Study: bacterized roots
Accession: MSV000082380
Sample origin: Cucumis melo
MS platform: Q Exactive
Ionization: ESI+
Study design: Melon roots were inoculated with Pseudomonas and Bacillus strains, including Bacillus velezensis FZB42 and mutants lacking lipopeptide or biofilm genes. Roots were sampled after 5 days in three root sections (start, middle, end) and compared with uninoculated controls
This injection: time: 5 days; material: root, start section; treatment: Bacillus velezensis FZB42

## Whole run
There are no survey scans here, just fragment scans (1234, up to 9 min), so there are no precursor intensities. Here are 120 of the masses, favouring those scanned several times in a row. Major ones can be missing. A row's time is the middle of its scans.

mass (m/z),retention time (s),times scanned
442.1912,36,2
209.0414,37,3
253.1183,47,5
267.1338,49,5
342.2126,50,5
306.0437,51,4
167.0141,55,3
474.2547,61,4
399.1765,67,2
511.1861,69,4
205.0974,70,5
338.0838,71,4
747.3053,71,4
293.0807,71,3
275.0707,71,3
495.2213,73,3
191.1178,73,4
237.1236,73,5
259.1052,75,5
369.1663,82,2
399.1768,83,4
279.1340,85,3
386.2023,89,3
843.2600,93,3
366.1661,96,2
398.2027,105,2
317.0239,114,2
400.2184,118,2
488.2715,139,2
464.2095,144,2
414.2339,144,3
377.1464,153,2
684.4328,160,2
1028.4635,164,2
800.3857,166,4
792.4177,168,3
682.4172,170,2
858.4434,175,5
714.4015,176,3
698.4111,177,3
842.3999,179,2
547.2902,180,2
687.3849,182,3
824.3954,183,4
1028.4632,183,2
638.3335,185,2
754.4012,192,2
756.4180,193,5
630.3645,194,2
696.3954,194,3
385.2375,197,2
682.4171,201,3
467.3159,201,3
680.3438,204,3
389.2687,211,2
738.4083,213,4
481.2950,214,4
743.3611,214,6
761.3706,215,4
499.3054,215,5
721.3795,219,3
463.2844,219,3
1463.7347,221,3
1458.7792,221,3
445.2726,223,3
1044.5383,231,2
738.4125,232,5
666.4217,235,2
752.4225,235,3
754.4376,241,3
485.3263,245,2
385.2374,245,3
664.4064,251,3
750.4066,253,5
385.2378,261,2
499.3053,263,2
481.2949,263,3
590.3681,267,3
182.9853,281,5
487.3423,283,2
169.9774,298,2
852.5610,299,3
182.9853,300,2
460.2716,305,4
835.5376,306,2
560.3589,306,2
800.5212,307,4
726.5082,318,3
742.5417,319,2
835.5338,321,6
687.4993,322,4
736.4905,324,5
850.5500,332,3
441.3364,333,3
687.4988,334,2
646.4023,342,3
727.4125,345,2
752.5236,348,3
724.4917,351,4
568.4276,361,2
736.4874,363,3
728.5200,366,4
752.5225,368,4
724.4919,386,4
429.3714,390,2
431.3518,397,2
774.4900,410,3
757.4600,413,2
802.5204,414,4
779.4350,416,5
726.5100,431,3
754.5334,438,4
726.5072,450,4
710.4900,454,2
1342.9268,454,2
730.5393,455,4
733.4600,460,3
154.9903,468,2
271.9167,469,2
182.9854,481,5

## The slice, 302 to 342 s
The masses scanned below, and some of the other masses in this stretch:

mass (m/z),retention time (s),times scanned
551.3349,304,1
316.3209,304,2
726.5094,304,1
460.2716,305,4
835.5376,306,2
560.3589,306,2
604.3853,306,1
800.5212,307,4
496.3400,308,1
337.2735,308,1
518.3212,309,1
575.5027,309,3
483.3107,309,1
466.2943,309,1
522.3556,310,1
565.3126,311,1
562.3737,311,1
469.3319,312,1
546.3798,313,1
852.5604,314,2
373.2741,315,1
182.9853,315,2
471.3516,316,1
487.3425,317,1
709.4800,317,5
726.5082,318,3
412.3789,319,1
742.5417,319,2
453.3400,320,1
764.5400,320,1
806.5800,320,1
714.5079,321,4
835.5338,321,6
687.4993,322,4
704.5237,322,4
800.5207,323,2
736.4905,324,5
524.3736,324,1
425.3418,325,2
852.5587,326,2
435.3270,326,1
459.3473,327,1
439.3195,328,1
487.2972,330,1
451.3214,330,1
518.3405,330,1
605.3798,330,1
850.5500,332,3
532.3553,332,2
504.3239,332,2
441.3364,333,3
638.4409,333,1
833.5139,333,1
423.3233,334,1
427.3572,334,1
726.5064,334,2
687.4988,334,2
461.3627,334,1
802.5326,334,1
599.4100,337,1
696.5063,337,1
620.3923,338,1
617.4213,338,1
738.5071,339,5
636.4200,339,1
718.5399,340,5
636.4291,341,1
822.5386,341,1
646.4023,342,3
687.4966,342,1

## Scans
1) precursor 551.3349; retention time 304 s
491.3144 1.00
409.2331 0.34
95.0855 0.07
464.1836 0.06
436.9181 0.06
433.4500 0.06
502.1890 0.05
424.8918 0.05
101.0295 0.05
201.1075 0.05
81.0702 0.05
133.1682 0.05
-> C32H48NaO6+; most likely C32H48O6 as [M+Na]+. No structure assigned.
Peaks:
81.0702 C6H9+
95.0855 C7H11+
409.2331 C24H34NaO4+

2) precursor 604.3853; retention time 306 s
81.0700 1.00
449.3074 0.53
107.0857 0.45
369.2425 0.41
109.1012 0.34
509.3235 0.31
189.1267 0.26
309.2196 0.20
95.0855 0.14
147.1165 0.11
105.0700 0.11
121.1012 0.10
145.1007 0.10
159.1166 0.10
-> Best ion formula, uncertain: C34H54NO8+.
Peaks:
81.0700 C6H9+
95.0855 C7H11+
105.0700 C8H9+
107.0857 C8H11+
109.1012 C8H13+
145.1007 C11H13+
147.1165 C11H15+
159.1166 C12H15+
189.1267 C13H17O+
369.2425 C24H33O3+

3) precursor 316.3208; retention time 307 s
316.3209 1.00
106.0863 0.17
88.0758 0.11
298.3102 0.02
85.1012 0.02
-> Composition C19H42NO2+; not identified further.
Peaks:
85.1012 C6H13+
298.3102 C19H40NO+
316.3209 precursor

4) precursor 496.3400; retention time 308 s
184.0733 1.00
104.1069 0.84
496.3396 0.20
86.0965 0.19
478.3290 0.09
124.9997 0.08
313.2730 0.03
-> LPC 16:0, C24H50NO7P, [M+H]+; lysophosphatidylcholine by its class-specific fragments.
Peaks:
86.0965 C5H12N+
104.1069 C5H14NO+
124.9997 C2H6O4P+
184.0733 C5H15NO4P+
478.3290 C24H49NO6P+
496.3396 precursor

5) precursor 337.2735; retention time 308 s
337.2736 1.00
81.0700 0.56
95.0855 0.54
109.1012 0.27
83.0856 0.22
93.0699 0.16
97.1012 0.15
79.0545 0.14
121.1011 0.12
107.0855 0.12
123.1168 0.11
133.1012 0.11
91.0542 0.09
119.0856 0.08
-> Composition C21H37O3+; not identified further.
Peaks:
79.0545 C6H7+
81.0700 C6H9+
83.0856 C6H11+
91.0542 C7H7+
93.0699 C7H9+
95.0855 C7H11+
97.1012 C7H13+
107.0855 C8H11+
109.1012 C8H13+
119.0856 C9H11+
123.1168 C9H15+
133.1012 C10H13+
337.2736 precursor

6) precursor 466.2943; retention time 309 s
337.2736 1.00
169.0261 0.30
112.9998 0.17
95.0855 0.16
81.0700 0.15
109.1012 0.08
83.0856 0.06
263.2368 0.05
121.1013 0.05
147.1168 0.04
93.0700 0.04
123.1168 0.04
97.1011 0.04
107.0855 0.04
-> [M+NH4]+ of C22H41O7P; a weak lead is CCCCCC=CCC=CCCCCCCCC(=O)OCC(O)COP(=O)(O)OC or something close to it. Likely class: Glycerophospholipids.
Peaks:
81.0700 C6H9+
83.0856 C6H11+
93.0700 C7H9+
95.0855 C7H11+
109.1012 C8H13+
112.9998 CH6O4P+
123.1168 C9H15+
147.1168 C11H15+
169.0261 C4H10O5P+
263.2368 C18H31O+
337.2736 C21H37O3+

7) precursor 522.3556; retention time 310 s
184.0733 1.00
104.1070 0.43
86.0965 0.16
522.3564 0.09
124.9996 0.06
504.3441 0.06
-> [M+H]+ of LPC 18:1, C26H52NO7P (rule-based lipid annotation). The chain is known only by its carbons and double bonds.
Peaks:
86.0965 C5H12N+
104.1070 C5H14NO+
124.9996 C2H6O4P+
184.0733 C5H15NO4P+
504.3441 C26H51NO6P+
522.3564 precursor

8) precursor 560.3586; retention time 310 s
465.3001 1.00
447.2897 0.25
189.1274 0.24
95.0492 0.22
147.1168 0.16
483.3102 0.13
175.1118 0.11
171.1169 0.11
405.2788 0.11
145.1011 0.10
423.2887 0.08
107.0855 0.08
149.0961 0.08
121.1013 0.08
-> C32H50NO7+; most likely C32H46O7 as [M+NH4]+. No structure assigned. Likely class: Steroids and steroid derivatives.
Peaks:
95.0492 C6H7O+
107.0855 C8H11+
145.1011 C11H13+
147.1168 C11H15+
149.0961 C10H13O+
171.1169 C13H15+
175.1118 C12H15O+
189.1274 C13H17O+
423.2887 C28H39O3+
447.2897 C30H39O3+
465.3001 C30H41O4+
483.3102 C30H43O5+
Ranked candidates for C32H46O7 [M+NH4]+:
0.09 CC(=O)OC(C)(C)C=CC(=O)C(C)(O)C1C(O)CC2(C)C3CC=C4C(C=C(O)CC4(C)C)C3(C)C(=O)CC12C
0.04 16-deoxycucurbitacin B, CC(=O)OC(C)(C)C=CC(=O)C(C)(O)C1CCC2(C)C3CC=C4C(CC(O)C(=O)C4(C)C)C3(C)C(=O)CC12C
0.03 CC(=O)OC(C)(C)C=CC(=O)C(C)C1C(O)CC2(C)C3CC=C4C(CC(O)C(=O)C4(C)C)C3(C)C(=O)CC12C (in silico)
0.84 not listed

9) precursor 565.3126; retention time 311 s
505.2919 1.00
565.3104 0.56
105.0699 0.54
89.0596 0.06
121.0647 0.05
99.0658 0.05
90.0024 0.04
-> Appears at about the same time as scan 8, and the two masses fit one molecule, C32H46O7, as [M+NH4]+ there and [M+Na]+ here. The ion is then C32H46NaO7+.
Peaks:
105.0699 C8H9+
121.0647 C8H9O+
505.2919 C30H42NaO5+
565.3104 precursor

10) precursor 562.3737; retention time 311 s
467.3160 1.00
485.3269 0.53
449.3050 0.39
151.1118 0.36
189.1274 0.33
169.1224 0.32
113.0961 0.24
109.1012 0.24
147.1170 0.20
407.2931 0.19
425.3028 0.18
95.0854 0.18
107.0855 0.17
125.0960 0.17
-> C32H52NO7+; most likely C32H48O7 as [M+NH4]+. No structure assigned. Likely class: Steroids and steroid derivatives.
Peaks:
95.0854 C7H11+
107.0855 C8H11+
109.1012 C8H13+
113.0961 C7H13O+
125.0960 C8H13O+
147.1170 C11H15+
151.1118 C10H15O+
169.1224 C10H17O2+
189.1274 C13H17O+
449.3050 C30H41O3+
467.3160 C30H43O4+
485.3269 C30H45O5+
Ranked candidates for C32H48O7 [M+NH4]+:
0.45 CC(=O)OC(C)(C)CCC(=O)C(C)(O)C1C(O)CC2(C)C3CC=C4C(CCC(=O)C4(C)C)C3(C)C(=O)CC12C
0.04 CC(=O)OC(C)(C)C=CC(=O)C(C)(O)C1C(O)CC2(C)C3CC=C4C(CC(=O)C(O)C4(C)C)C3(C)CCC12C
0.51 not listed

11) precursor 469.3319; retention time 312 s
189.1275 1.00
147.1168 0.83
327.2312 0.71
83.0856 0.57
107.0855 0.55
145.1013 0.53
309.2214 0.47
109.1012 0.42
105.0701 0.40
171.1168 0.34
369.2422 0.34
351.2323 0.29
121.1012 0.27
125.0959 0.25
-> Composition C30H45O4+; not identified further. Likely class: Steroids and steroid derivatives.
Peaks:
83.0856 C6H11+
105.0701 C8H9+
107.0855 C8H11+
109.1012 C8H13+
125.0959 C8H13O+
145.1013 C11H13+
147.1168 C11H15+
171.1168 C13H15+
189.1275 C13H17O+
309.2214 C22H29O+
327.2312 C22H31O2+
351.2323 C24H31O2+
369.2422 C24H33O3+

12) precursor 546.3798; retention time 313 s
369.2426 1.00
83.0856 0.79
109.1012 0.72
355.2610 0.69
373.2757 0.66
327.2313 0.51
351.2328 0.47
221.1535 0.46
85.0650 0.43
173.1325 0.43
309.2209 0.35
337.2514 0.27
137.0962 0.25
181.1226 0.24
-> C32H52NO6+; most likely C32H48O6 as [M+NH4]+. No structure assigned. Likely class: Steroids and steroid derivatives.
Peaks:
83.0856 C6H11+
85.0650 C5H9O+
109.1012 C8H13+
137.0962 C9H13O+
173.1325 C13H17+
181.1226 C11H17O2+
221.1535 C14H21O2+
309.2209 C22H29O+
327.2313 C22H31O2+
337.2514 C24H33O+
369.2426 C24H33O3+

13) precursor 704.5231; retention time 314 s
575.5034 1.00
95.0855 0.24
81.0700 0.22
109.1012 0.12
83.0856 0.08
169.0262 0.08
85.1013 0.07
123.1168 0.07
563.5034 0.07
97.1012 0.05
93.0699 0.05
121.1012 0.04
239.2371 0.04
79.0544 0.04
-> Composition C38H75NO8P+; not identified further. Likely class: Glycerophospholipids.
Peaks:
81.0700 C6H9+
83.0856 C6H11+
85.1013 C6H13+
93.0699 C7H9+
95.0855 C7H11+
97.1012 C7H13+
109.1012 C8H13+
123.1168 C9H15+
169.0262 C4H10O5P+
563.5034 C36H67O4+
575.5034 C37H67O4+

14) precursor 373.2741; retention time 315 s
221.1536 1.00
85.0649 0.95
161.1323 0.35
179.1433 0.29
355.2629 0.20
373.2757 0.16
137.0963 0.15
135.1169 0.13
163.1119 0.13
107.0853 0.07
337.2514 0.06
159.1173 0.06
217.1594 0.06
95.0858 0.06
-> Composition C24H37O3+; not identified further. Likely class: Steroids and steroid derivatives.
Peaks:
85.0649 C5H9O+
95.0858 C7H11+
107.0853 C8H11+
135.1169 C10H15+
137.0963 C9H13O+
159.1173 C12H15+
161.1323 C12H17+
163.1119 C11H15O+
179.1433 C12H19O+
217.1594 C15H21O+
221.1536 C14H21O2+
337.2514 C24H33O+
355.2629 C24H35O2+
373.2757 precursor

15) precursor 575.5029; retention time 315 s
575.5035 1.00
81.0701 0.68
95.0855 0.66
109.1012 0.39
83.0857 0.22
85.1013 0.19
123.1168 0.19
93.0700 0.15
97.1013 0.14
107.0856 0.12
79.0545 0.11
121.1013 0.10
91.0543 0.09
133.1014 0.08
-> Best ion formula, uncertain: C37H67O4+. The call may need more than this one scan.
Peaks:
79.0545 C6H7+
81.0701 C6H9+
83.0857 C6H11+
85.1013 C6H13+
91.0543 C7H7+
93.0700 C7H9+
95.0855 C7H11+
97.1013 C7H13+
107.0856 C8H11+
109.1012 C8H13+
123.1168 C9H15+
133.1014 C10H13+
575.5035 precursor

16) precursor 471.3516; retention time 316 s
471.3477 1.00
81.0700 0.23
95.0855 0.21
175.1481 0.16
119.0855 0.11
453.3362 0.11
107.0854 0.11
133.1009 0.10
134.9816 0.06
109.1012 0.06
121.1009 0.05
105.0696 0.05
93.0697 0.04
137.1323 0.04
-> Fragments with one fitting formula: 137.1323 C10H17+, 133.1009 C10H13+, 119.0855 C9H11+, 109.1012 C8H13+, 107.0854 C8H11+, 105.0696 C8H9+, 95.0855 C7H11+, 93.0697 C7H9+, 81.0700 C6H9+.

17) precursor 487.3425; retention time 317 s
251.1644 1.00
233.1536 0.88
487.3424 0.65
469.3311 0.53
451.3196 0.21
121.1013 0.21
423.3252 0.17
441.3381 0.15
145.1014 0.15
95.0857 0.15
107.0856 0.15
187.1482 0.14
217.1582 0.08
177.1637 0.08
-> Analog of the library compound (CC(=CCCC(CO)C1CCC2(C)C3=C(CCC12C)C1(C)CCC(=O)C(C)(C)C1CC3)C(=O)O); mass difference +15.9949, +O. 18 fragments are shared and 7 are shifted. Ion C30H47O5+, neutral C30H46O5. The formula is firmer than the structure.
Peaks:
95.0857 C7H11+
107.0856 C8H11+
145.1014 C11H13+
187.1482 C14H19+
217.1582 C15H21O+
233.1536 C15H21O2+
251.1644 C15H23O3+
423.3252 C29H43O2+
451.3196 C30H43O3+
469.3311 C30H45O4+
487.3424 precursor

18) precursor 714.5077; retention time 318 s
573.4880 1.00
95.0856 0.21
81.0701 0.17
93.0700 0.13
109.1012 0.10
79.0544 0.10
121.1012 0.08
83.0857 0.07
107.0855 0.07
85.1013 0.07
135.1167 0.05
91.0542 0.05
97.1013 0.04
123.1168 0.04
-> Lipid: PE 34:3 (C39H72NO8P, [M+H]+).
Peaks:
79.0544 C6H7+
81.0701 C6H9+
83.0857 C6H11+
85.1013 C6H13+
91.0542 C7H7+
93.0700 C7H9+
95.0856 C7H11+
107.0855 C8H11+
109.1012 C8H13+
135.1167 C10H15+
573.4880 C37H65O4+

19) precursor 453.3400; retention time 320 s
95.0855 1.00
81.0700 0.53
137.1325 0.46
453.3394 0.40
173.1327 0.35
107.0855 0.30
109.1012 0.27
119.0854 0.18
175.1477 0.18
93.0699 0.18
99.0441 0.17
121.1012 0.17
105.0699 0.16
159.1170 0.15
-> Fragments with one fitting formula: 173.1327 C13H17+, 159.1170 C12H15+, 137.1325 C10H17+, 119.0854 C9H11+, 109.1012 C8H13+, 107.0855 C8H11+, 105.0699 C8H9+, 99.0441 C5H7O2+, 95.0855 C7H11+, 93.0699 C7H9+, 81.0700 C6H9+. Candidate ion formulas, none certain: C27H49O3S+, score 0.31. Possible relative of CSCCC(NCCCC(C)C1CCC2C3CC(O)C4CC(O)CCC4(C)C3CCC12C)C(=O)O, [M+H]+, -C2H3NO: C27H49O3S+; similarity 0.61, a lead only.

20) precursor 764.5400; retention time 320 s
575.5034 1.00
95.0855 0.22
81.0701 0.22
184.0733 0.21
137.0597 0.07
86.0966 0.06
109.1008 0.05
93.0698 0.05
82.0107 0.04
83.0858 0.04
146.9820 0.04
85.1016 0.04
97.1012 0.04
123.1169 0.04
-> Best ion formula, uncertain: C40H79NO10P+. Likely class: Glycerophospholipids.
Peaks:
81.0701 C6H9+
93.0698 C7H9+
95.0855 C7H11+
109.1008 C8H13+
137.0597 C8H9O2+
184.0733 C5H15NO4P+
575.5034 C37H67O4+

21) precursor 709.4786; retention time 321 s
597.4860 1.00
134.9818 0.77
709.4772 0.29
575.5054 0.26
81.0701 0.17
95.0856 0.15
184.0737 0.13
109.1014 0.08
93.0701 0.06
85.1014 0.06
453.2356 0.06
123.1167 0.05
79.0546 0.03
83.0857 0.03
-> C38H71NaO8P+; most likely C38H71O8P as [M+Na]+. No structure assigned. Likely class: Glycerophospholipids.
Peaks:
81.0701 C6H9+
85.1014 C6H13+
93.0701 C7H9+
95.0856 C7H11+
109.1014 C8H13+
123.1167 C9H15+
134.9818 CH5NaO4P+
453.2356 C22H39NaO6P+
575.5054 C37H67O4+
709.4772 precursor

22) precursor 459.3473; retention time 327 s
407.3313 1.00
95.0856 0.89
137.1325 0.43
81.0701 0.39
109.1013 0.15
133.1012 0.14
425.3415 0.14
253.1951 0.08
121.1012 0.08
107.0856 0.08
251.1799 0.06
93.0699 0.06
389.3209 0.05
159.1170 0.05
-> Composition C29H47O4+; not identified further. Likely class: Steroids and steroid derivatives.
Peaks:
81.0701 C6H9+
93.0699 C7H9+
95.0856 C7H11+
107.0856 C8H11+
109.1013 C8H13+
133.1012 C10H13+
137.1325 C10H17+
159.1170 C12H15+
251.1799 C19H23+
253.1951 C19H25+

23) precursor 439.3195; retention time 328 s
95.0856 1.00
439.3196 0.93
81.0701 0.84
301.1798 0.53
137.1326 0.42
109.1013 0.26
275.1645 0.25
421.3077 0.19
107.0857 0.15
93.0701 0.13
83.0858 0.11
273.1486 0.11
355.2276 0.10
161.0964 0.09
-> Composition C29H43O3+; not identified further. This scan alone may not settle the call.
Peaks:
81.0701 C6H9+
83.0858 C6H11+
93.0701 C7H9+
95.0856 C7H11+
107.0857 C8H11+
109.1013 C8H13+
137.1326 C10H17+
161.0964 C11H13O+
273.1486 C17H21O3+
275.1645 C17H23O3+
301.1798 C19H25O3+
355.2276 C23H31O3+
439.3196 precursor

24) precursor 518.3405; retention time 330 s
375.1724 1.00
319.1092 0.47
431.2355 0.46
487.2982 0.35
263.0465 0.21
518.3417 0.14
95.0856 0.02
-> Neutral losses: CH5N to 487.2982. Candidate ion formulas, none certain: C30H49NO4P+, score 0.25.

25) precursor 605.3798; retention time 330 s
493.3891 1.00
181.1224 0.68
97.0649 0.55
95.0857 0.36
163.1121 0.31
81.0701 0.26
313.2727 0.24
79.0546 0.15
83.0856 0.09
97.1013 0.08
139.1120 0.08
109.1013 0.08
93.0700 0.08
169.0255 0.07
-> Fragments with one fitting formula: 163.1121 C11H15O+, 139.1120 C9H15O+, 109.1013 C8H13+, 97.1013 C7H13+, 97.0649 C6H9O+, 95.0857 C7H11+, 93.0700 C7H9+, 83.0856 C6H11+, 81.0701 C6H9+, 79.0546 C6H7+. Candidate ion formulas, none certain: C33H53N2O8+, score 0.38; C31H58O9P+, score 0.08.

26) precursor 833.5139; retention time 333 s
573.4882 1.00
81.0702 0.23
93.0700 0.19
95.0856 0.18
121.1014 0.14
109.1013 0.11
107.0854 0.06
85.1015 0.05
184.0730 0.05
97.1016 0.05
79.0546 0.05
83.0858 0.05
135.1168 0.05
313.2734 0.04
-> Tentatively the lipid PI 34:3 (C43H77O13P, [M+H]+).
Peaks:
79.0546 C6H7+
81.0702 C6H9+
83.0858 C6H11+
85.1015 C6H13+
93.0700 C7H9+
95.0856 C7H11+
97.1016 C7H13+
107.0854 C8H11+
109.1013 C8H13+
135.1168 C10H15+
573.4882 C37H65O4+

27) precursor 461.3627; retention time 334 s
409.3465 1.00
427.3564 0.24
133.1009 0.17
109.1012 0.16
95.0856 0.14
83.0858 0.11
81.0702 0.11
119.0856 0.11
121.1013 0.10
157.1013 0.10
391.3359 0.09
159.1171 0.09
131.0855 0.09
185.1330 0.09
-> Composition C29H49O4+; not identified further.

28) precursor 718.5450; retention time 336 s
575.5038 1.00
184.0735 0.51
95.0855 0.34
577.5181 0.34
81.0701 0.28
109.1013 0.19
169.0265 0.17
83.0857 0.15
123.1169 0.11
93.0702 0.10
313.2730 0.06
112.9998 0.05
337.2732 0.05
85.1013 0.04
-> Fragments with one fitting formula: 123.1169 C9H15+, 109.1013 C8H13+, 95.0855 C7H11+, 93.0702 C7H9+, 83.0857 C6H11+, 81.0701 C6H9+.

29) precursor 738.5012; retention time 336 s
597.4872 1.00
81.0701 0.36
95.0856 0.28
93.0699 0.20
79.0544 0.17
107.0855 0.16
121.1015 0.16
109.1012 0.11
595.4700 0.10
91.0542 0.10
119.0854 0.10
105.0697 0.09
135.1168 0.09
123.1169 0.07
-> Fragments with one fitting formula: 135.1168 C10H15+, 123.1169 C9H15+, 119.0854 C9H11+, 109.1012 C8H13+, 107.0855 C8H11+, 105.0697 C8H9+, 95.0856 C7H11+, 93.0699 C7H9+, 91.0542 C7H7+, 81.0701 C6H9+, 79.0544 C6H7+.

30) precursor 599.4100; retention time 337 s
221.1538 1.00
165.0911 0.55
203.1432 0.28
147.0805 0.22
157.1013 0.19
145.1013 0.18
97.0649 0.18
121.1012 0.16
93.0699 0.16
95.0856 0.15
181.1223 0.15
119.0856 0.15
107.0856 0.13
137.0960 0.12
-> Best ion formula, uncertain: C40H55O4+.
Peaks:
93.0699 C7H9+
95.0856 C7H11+
97.0649 C6H9O+
107.0856 C8H11+
119.0856 C9H11+
137.0960 C9H13O+
145.1013 C11H13+
147.0805 C10H11O+
157.1013 C12H13+
165.0911 C10H13O2+
181.1223 C11H17O2+
203.1432 C14H19O+
221.1538 C14H21O2+

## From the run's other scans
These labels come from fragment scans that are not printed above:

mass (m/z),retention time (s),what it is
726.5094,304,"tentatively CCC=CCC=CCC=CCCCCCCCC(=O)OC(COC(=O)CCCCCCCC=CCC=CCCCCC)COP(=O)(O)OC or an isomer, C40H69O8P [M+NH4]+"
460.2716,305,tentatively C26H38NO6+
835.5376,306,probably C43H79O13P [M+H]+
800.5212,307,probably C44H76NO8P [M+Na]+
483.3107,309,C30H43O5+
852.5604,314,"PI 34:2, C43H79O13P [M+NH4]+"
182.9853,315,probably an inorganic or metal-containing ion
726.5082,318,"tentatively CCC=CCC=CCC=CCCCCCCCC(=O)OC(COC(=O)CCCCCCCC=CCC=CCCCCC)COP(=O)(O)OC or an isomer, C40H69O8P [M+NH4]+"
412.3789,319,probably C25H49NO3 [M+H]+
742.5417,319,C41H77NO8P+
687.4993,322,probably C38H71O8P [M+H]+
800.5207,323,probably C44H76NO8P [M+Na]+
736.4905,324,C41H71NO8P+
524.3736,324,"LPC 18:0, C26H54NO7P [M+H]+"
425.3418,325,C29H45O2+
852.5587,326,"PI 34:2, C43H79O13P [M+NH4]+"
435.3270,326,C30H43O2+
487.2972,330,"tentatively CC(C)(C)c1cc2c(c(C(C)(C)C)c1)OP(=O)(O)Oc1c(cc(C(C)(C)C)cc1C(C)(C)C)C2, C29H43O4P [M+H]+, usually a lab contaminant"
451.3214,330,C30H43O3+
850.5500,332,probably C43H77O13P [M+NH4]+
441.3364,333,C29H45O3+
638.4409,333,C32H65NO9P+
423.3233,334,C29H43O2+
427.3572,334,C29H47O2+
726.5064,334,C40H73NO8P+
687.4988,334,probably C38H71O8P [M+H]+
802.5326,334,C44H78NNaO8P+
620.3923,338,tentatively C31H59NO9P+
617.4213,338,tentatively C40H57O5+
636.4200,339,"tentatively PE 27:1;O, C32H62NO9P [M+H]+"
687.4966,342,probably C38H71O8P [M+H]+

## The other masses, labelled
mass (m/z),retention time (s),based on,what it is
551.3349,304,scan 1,probably C32H48O6 [M+Na]+
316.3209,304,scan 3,C19H42NO2+
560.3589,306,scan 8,probably C32H46O7 [M+NH4]+
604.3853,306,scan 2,tentatively C34H54NO8+
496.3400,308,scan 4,"LPC 16:0, C24H50NO7P [M+H]+"
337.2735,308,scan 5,C21H37O3+
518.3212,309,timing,probably [M+Na]+ of the molecule that gives 496.3400 (LPC 16:0)
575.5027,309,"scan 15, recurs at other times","tentatively C37H67O4+ (perhaps background, or a peak's tail)"
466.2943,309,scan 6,"tentatively CCCCCC=CCC=CCCCCCCCC(=O)OCC(O)COP(=O)(O)OC or an isomer, C22H41O7P [M+NH4]+"
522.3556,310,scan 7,"LPC 18:1, C26H52NO7P [M+H]+"
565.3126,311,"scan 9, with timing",probably [M+Na]+ of the molecule that gives 560.3589 (C32H46O7)
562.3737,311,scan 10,probably C32H48O7 [M+NH4]+
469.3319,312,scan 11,C30H45O4+
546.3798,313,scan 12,probably C32H48O6 [M+NH4]+
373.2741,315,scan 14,C24H37O3+
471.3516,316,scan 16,unknown
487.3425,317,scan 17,C30H47O5+
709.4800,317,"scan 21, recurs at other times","probably C38H71O8P [M+Na]+ (perhaps background, or a peak's tail)"
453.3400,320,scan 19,unknown
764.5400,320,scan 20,tentatively C40H79NO10P+
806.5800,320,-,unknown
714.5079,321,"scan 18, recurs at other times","PE 34:3, C39H72NO8P [M+H]+ (perhaps background, or a peak's tail)"
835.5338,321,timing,probably [M+H]+ of the molecule that gives 852.5587 (PI 34:2)
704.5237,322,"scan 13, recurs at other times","C38H75NO8P+ (perhaps background, or a peak's tail)"
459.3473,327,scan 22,C29H47O4+
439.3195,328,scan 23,probably C29H43O3+
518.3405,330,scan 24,unknown
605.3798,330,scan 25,unknown
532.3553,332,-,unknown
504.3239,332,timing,"probably [M+NH4]+ of the molecule that gives 487.2972 (C29H43O4P), usually a lab contaminant"
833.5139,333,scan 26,"tentatively PI 34:3, C43H77O13P [M+H]+"
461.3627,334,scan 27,probably C29H49O4+
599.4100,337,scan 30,tentatively C40H55O4+
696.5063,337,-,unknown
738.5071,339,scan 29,unknown
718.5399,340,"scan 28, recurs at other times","unknown (perhaps background, or a peak's tail)"
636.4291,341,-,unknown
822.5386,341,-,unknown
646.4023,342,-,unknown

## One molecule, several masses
- At 306 s, 2 masses probably come from one molecule, C32H46O7: 560.3589 [M+NH4]+ and 565.3126 [M+Na]+.
- At 308 s, 2 masses probably come from one molecule, LPC 16:0 (C24H50NO7P): 496.3400 [M+H]+ and 518.3212 [M+Na]+.
- At 326 s, 2 masses probably come from one molecule, PI 34:2 (C43H79O13P): 852.5587 [M+NH4]+ and 835.5338 [M+H]+.
- At 330 s, 2 masses probably come from one molecule, tentatively CC(C)(C)c1cc2c(c(C(C)(C)C)c1)OP(=O)(O)Oc1c(cc(C(C)(C)C)cc1C(C)(C)C)C2 (C29H43O4P), usually a lab contaminant: 487.2972 [M+H]+ and 504.3239 [M+NH4]+.